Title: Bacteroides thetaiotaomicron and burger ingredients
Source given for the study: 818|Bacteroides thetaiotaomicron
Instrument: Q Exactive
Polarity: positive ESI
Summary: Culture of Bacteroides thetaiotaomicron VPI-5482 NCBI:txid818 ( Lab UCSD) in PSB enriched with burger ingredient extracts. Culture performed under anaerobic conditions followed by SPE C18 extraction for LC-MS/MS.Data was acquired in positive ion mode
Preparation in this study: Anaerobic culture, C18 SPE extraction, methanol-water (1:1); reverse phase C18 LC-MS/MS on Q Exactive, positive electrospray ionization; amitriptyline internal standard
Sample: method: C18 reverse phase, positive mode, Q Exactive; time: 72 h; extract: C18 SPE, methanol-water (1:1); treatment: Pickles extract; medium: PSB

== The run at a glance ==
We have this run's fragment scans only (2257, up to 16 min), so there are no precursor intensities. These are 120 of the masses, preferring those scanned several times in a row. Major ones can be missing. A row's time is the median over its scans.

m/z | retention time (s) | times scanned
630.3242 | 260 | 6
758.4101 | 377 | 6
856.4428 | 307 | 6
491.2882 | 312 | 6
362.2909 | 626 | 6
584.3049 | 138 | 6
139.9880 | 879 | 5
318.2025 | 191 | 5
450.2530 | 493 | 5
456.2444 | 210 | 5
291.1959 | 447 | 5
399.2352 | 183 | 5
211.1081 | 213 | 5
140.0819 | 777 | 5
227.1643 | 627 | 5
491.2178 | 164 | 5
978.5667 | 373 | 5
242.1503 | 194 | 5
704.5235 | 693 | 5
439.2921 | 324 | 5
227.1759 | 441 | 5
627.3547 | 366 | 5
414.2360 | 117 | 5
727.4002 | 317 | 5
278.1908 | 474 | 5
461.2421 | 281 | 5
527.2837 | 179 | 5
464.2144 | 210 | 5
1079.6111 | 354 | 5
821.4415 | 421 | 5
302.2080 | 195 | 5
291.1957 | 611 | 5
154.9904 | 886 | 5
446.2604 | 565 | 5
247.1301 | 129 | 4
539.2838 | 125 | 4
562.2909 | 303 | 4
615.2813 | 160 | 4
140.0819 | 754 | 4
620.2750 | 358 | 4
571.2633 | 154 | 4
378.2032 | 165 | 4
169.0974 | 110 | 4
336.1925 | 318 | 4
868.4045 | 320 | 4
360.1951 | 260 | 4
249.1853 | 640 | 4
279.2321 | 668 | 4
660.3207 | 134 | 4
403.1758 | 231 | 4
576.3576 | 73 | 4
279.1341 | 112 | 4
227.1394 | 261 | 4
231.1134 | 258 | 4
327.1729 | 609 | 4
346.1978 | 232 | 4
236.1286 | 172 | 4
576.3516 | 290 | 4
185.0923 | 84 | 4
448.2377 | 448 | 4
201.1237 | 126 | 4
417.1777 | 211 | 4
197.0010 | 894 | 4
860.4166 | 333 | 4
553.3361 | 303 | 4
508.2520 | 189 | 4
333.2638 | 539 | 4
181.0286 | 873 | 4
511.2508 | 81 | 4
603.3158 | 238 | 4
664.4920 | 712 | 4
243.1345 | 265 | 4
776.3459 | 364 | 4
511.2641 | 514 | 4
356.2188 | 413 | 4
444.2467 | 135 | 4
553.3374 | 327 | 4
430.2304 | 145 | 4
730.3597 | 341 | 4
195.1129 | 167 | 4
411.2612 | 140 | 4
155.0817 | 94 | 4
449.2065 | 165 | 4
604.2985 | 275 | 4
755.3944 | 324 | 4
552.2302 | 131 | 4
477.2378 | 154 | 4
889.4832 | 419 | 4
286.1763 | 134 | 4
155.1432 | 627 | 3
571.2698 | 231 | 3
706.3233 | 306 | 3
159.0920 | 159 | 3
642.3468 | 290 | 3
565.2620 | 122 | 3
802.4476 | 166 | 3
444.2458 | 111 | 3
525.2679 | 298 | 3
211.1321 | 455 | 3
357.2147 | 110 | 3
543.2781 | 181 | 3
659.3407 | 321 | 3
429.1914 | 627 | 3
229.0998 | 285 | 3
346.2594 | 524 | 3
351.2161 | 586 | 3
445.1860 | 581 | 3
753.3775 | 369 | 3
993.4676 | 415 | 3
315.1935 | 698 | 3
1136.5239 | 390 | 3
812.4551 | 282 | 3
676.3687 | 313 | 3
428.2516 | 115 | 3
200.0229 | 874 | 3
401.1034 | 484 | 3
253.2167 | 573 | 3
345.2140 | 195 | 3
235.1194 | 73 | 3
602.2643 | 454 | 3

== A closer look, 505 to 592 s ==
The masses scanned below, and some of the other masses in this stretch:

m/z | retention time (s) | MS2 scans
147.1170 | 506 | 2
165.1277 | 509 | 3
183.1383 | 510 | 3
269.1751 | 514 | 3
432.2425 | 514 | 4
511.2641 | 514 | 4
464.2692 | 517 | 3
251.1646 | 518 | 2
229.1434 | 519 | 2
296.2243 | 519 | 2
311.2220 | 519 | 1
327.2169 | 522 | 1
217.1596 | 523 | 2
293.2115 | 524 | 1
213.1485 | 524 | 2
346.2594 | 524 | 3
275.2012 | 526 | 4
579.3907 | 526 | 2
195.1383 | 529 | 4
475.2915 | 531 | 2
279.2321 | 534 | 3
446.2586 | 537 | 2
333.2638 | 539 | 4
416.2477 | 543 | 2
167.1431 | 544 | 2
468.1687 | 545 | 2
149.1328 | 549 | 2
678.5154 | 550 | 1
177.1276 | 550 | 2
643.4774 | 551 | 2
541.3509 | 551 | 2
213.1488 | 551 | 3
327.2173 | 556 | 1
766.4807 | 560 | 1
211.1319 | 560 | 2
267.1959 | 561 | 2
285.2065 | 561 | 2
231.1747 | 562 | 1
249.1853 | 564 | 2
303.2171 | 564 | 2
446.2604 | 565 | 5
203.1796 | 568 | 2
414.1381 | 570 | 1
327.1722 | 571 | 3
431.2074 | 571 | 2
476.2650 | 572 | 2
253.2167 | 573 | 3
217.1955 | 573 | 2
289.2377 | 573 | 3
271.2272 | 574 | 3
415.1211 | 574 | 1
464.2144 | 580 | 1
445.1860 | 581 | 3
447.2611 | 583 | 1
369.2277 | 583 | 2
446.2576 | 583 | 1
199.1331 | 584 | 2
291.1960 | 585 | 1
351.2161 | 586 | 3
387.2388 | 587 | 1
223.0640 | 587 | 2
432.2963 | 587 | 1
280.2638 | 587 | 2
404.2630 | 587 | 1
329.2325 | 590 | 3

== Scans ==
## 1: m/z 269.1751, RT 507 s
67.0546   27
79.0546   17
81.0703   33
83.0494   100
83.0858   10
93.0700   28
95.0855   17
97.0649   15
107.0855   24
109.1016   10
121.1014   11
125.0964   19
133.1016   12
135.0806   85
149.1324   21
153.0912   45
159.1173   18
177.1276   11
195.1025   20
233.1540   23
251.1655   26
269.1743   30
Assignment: Assigned product ions: 153.0912 C9H13O2+, 135.0806 C9H11O+, 83.0494 C5H7O+. Composition C15H25O4+; not identified further.

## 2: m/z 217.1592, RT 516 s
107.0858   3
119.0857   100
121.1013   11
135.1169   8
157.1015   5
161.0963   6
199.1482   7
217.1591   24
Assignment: Assigned ions: 199.1482 C15H19+, 161.0963 C11H13O+, 157.1015 C12H13+, 135.1169 C10H15+, 121.1013 C9H13+, 119.0857 C9H11+. Composition C15H21O+; not identified further. Likely class: Prenol lipids.

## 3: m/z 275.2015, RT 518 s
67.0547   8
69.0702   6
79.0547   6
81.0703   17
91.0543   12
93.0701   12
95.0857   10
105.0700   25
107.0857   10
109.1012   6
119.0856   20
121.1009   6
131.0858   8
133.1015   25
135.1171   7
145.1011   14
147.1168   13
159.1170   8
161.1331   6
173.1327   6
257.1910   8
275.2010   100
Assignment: Fragment formulas: 133.1015 C10H13+, 119.0856 C9H11+, 105.0700 C8H9+, 81.0703 C6H9+. Composition C18H27O2+; not identified further. Likely class: Fatty Acyls. Possibly formed in the source.

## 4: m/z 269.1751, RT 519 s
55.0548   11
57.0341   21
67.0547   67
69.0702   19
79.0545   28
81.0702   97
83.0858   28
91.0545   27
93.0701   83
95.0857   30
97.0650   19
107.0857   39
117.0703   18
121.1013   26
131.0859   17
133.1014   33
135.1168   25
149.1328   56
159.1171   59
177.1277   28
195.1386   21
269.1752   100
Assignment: Peaks explained: 93.0701 C7H9+, 81.0702 C6H9+. Composition C15H25O4+; not identified further.

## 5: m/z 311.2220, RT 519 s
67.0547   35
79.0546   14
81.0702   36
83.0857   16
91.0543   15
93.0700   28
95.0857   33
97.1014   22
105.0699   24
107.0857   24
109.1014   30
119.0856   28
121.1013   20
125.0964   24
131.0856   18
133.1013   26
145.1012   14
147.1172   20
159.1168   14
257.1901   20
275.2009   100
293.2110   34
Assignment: Composition C18H31O4+; not identified further. Likely class: Fatty Acyls.

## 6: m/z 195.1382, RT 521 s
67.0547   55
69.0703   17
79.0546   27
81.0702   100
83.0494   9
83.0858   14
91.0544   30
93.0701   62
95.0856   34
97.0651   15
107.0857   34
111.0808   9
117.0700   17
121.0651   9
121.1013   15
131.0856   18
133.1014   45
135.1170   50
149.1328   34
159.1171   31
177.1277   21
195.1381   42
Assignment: Assigned ions: 93.0701 C7H9+, 81.0702 C6H9+. Composition C12H19O2+; not identified further.

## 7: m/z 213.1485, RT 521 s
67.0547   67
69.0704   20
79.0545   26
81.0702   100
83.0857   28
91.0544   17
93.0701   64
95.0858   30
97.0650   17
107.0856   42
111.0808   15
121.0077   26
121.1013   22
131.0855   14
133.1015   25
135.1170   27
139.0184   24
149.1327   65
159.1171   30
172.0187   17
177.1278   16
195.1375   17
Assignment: Fragment formulas: 149.1327 C11H17+, 107.0856 C8H11+, 95.0858 C7H11+, 93.0701 C7H9+, 81.0702 C6H9+, 67.0547 C5H7+. Composition C12H21O3+; not identified further.

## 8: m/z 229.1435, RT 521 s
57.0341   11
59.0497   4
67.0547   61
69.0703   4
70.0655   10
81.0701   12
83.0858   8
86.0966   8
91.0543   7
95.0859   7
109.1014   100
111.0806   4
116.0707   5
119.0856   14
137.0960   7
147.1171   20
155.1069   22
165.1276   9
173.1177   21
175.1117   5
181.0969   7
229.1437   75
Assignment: Assigned product ions: 173.1177 C9H17O3+, 155.1069 C9H15O2+, 147.1171 C11H15+, 119.0856 C9H11+, 109.1014 C8H13+, 67.0547 C5H7+. Formula only (level 4): C12H20O4, [M+H]+.

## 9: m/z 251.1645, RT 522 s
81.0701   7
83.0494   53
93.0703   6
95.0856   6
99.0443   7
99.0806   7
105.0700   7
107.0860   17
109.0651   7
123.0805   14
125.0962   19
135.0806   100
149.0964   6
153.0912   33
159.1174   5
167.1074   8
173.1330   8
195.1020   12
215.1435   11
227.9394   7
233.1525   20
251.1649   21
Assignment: Fragments: 153.0912 C9H13O2+, 135.0806 C9H11O+, 125.0962 C8H13O+, 123.0805 C8H11O+, 107.0860 C8H11+, 83.0494 C5H7O+. C15H23O3+; most likely C15H22O3 as [M+H]+. No structure assigned.
Possible structures for C15H22O3 [M+H]+ (probability):
0.19 CC(C)=CC(=O)CC(C)C1CC2OOC1C=C2C
0.81 not listed

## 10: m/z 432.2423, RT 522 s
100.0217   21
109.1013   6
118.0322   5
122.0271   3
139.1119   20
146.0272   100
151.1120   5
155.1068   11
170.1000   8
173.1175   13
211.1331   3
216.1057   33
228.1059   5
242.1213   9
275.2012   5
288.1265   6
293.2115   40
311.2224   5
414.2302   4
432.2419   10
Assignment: Best ion formula, uncertain: C21H38NO6S+. This ion alone may not settle the call.

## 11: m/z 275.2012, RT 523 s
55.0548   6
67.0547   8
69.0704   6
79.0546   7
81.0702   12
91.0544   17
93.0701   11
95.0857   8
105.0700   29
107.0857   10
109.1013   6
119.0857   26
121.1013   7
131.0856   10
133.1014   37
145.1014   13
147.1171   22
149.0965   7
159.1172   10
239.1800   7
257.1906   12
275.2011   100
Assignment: Fragment formulas: 147.1171 C11H15+, 145.1014 C11H13+, 133.1014 C10H13+, 119.0857 C9H11+, 105.0700 C8H9+, 91.0544 C7H7+. Composition C18H27O2+; not identified further. Possibly formed in the source.

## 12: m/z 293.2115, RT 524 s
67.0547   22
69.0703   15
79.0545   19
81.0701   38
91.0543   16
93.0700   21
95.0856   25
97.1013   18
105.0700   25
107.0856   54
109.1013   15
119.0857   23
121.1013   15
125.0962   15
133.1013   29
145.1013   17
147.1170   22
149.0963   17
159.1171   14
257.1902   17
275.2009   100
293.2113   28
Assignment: Assigned ions: 275.2009 C18H27O2+, 107.0856 C8H11+, 81.0701 C6H9+. Composition C18H29O3+; not identified further. Likely class: Fatty Acyls. Possibly formed in the source.

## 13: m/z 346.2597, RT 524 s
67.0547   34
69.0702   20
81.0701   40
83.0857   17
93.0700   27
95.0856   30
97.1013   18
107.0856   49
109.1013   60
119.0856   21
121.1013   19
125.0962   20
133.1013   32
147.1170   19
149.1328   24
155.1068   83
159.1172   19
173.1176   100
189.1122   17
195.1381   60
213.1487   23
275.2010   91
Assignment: Assigned product ions: 275.2010 C18H27O2+, 173.1176 C9H17O3+, 155.1068 C9H15O2+, 109.1013 C8H13+, 107.0856 C8H11+, 81.0701 C6H9+. C18H36NO5+; most likely C18H32O5 as [M+NH4]+. No structure assigned. Likely class: Fatty Acyls.

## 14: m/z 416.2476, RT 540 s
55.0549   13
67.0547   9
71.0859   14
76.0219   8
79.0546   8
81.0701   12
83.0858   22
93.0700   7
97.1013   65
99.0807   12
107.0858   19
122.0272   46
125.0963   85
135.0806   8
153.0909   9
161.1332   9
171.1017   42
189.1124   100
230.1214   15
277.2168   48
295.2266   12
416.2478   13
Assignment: C21H38NO5S+; most likely C21H37NO5S as [M+H]+. No structure assigned.
Possible structures for C21H37NO5S [M+H]+ (probability):
0.15 CCCCCC=CC(CC(=O)CCCCCCCC(=O)O)SCC(N)C(=O)O (in silico)
0.85 not listed

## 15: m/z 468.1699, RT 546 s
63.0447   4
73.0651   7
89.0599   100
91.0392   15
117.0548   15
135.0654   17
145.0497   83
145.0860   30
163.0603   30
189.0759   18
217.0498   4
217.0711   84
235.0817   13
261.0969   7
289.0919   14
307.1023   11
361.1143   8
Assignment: Fragments with one fitting formula: 163.0603 C6H11O5+, 145.0860 C7H13O3+, 145.0497 C6H9O4+, 135.0654 C5H11O4+, 89.0599 C4H9O2+. Often a marker: 163.0603 (hexose oxonium), 89.0599 (polyethylene glycol unit); isomers are possible. Ranked ion formulas (unconfirmed): C18H30NO13+ 0.38; C22H30NO8S+ 0.08.

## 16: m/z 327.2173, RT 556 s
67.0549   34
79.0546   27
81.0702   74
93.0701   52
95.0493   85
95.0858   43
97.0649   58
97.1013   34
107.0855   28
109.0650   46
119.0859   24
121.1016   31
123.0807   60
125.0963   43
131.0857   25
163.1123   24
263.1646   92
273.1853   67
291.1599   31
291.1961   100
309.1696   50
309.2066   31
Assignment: Precursor loses H2O to 309.2066, 2 H2O to 291.1961, 3 H2O to 273.1853. Fragments with one fitting formula: 123.0807 C8H11O+, 97.0649 C6H9O+, 95.0493 C6H7O+, 93.0701 C7H9+, 81.0702 C6H9+.

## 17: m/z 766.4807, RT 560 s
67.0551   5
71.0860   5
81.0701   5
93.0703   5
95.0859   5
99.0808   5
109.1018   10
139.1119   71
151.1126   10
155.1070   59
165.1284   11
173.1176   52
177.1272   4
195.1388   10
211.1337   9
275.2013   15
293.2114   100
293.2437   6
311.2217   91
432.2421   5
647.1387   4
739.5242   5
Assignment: Fragments with one fitting formula: 173.1176 C9H17O3+, 155.1070 C9H15O2+, 139.1119 C9H15O+, 109.1018 C8H13+, 99.0808 C6H11O+.

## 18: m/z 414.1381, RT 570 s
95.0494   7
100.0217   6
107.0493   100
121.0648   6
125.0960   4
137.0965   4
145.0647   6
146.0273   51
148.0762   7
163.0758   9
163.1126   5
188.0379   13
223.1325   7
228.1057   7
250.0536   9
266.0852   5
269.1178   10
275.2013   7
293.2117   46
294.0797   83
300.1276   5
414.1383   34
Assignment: Fragments with one fitting formula: 121.0648 C8H9O+, 107.0493 C7H7O+, 95.0494 C6H7O+. Ranked ion formulas (unconfirmed): C22H24NO5S+ 0.30.

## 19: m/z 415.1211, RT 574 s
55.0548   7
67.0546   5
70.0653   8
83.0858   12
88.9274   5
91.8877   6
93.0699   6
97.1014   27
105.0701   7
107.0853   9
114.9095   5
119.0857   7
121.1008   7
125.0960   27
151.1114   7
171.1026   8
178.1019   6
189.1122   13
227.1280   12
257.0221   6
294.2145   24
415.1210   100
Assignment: Fragments with one fitting formula: 125.0960 C8H13O+, 107.0853 C8H11+, 97.1014 C7H13+, 83.0858 C6H11+, 70.0653 C4H8N+. Often a marker: 70.0653 (proline immonium); isomers are possible.

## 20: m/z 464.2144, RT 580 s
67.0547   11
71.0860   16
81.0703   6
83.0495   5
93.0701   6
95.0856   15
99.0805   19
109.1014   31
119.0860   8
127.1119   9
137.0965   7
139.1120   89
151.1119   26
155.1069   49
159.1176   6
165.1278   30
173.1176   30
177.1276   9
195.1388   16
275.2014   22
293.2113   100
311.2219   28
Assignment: Fragments with one fitting formula: 173.1176 C9H17O3+, 165.1278 C11H17O+, 155.1069 C9H15O2+, 139.1120 C9H15O+, 109.1014 C8H13+. Ranked ion formulas (unconfirmed): C20H34NO11+ 0.39.

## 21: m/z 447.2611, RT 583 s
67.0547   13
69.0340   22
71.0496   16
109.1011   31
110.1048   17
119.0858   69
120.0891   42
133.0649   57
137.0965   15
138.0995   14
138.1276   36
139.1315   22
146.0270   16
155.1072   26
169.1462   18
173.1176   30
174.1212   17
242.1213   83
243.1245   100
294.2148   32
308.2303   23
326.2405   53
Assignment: Fragments with one fitting formula: 173.1176 C9H17O3+, 155.1072 C9H15O2+, 138.1276 C9H16N+, 119.0858 C9H11+, 109.1011 C8H13+.

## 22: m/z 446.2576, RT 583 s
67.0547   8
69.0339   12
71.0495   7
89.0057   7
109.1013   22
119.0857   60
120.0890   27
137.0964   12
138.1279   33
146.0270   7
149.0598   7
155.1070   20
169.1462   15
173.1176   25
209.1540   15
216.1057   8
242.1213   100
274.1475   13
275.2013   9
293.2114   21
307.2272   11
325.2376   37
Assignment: Ranked ion formulas (unconfirmed): C22H40NO6S+ 0.84. Assuming C22H40NO6S+: fragment formulas: 325.2376 C19H33O4+, 242.1213 C12H20NO2S+, 119.0857 C9H11+.

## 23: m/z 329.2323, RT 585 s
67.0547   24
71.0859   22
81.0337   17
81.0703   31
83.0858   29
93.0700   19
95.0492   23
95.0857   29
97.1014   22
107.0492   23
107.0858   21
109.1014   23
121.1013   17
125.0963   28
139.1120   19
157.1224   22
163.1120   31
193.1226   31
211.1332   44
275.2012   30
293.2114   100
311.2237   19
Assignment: Precursor loses 2 H2O to 293.2114, 3 H2O to 275.2012. Assigned ions: 293.2114 C18H29O3+, 211.1332 C12H19O3+, 163.1120 C11H15O+, 81.0703 C6H9+. C18H33O5+; most likely C18H32O5 as [M+H]+. No structure assigned.

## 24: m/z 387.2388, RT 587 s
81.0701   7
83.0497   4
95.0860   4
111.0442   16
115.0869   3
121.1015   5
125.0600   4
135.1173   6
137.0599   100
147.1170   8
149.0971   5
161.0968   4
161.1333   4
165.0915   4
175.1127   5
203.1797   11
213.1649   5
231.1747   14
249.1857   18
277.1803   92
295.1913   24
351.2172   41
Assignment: Precursor loses 2 H2O to 351.2172. Fragment formulas: 351.2172 C20H31O5+, 277.1803 C17H25O3+, 137.0599 C8H9O2+. C20H35O7+; most likely C20H34O7 as [M+H]+. No structure assigned.
Possible structures for C20H34O7 [M+H]+ (probability):
0.15 CC1=C(C)C(O)(CCCCCCCCCCC(=O)OCC(O)CO)OC1=O (in silico)
0.85 not listed

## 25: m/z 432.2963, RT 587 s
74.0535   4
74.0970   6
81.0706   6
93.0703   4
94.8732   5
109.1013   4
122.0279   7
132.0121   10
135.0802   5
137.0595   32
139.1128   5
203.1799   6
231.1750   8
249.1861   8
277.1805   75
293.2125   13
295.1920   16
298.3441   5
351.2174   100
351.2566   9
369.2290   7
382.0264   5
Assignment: Fragments with one fitting formula: 135.0802 C9H11O+, 81.0706 C6H9+, 74.0970 C4H12N+.

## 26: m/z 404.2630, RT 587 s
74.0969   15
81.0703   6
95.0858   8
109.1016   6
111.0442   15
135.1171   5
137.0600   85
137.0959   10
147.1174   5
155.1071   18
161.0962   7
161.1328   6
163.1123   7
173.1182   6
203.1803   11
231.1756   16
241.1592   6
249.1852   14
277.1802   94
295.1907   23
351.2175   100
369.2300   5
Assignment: Fragments with one fitting formula: 155.1071 C9H15O2+, 137.0959 C9H13O+, 137.0600 C8H9O2+, 111.0442 C6H7O2+, 74.0969 C4H12N+.

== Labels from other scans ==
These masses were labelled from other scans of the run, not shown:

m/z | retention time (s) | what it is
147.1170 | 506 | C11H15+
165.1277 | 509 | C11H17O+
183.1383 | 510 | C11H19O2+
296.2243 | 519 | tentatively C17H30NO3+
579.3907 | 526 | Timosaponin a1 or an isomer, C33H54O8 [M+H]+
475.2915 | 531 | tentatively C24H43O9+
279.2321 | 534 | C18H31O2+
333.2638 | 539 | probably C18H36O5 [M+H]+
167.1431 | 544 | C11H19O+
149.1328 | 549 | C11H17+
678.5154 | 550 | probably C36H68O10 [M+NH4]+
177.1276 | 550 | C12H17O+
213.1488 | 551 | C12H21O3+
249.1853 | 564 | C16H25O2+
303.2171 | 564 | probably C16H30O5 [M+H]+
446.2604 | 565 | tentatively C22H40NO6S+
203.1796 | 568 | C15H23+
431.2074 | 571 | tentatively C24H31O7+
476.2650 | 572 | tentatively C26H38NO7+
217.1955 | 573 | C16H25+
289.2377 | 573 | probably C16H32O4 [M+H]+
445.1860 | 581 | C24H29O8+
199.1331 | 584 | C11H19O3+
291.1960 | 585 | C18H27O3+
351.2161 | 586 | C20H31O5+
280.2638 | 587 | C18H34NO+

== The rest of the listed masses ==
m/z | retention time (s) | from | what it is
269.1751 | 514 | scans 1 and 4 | C15H25O4+
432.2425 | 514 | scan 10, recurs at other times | tentatively C21H38NO6S+ (perhaps background, or a peak's tail)
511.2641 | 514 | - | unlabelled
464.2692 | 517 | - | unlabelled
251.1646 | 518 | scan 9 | probably C15H22O3 [M+H]+
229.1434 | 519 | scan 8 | probably C12H20O4 [M+H]+
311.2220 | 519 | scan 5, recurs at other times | C18H31O4+ (perhaps background, or a peak's tail)
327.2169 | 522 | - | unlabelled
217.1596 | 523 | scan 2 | C15H21O+
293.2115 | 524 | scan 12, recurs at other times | C18H29O3+ (perhaps background, or a peak's tail)
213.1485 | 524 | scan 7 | C12H21O3+
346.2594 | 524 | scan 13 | probably C18H32O5 [M+NH4]+
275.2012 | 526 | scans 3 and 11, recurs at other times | C18H27O2+ (perhaps background, or a peak's tail)
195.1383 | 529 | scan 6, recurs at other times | C12H19O2+ (perhaps background, or a peak's tail)
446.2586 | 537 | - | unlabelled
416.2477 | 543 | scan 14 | probably C21H37NO5S [M+H]+
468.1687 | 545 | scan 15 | unlabelled
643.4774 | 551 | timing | probably [M+H-H2O]+ of the molecule that gives 678.5154 (C36H68O10)
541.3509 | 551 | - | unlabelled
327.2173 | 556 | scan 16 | unlabelled
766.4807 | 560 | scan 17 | unlabelled
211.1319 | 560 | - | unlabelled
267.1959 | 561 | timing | probably [M+H-2H2O]+ of the molecule that gives 303.2171 (C16H30O5)
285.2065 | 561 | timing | probably [M+H-H2O]+ of the molecule that gives 303.2171 (C16H30O5)
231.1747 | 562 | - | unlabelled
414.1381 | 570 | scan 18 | unlabelled
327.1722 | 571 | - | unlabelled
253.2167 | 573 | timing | probably [M+H-2H2O]+ of the molecule that gives 289.2377 (C16H32O4)
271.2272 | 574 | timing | probably [M+H-H2O]+ of the molecule that gives 289.2377 (C16H32O4)
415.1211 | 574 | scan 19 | unlabelled
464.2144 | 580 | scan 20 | unlabelled
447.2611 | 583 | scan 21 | unlabelled
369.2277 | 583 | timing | probably [M+H-H2O]+ of the molecule that gives 387.2388 (C20H34O7)
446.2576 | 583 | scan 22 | unlabelled
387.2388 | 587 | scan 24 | probably C20H34O7 [M+H]+
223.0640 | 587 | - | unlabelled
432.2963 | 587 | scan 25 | unlabelled
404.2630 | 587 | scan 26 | unlabelled
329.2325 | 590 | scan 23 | probably C18H32O5 [M+H]+

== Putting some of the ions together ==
- At 550 s, 2 masses probably come from one molecule, C36H68O10: 678.5154 [M+NH4]+ and 643.4774 [M+H-H2O]+.
- At 564 s, 3 masses probably come from one molecule, C16H30O5: 303.2171 [M+H]+, 285.2065 [M+H-H2O]+ and 267.1959 [M+H-2H2O]+.
- At 573 s, 3 masses probably come from one molecule, C16H32O4: 289.2377 [M+H]+, 271.2272 [M+H-H2O]+ and 253.2167 [M+H-2H2O]+.
- At 587 s, 2 masses probably come from one molecule, C20H34O7: 387.2388 [M+H]+ and 369.2277 [M+H-H2O]+.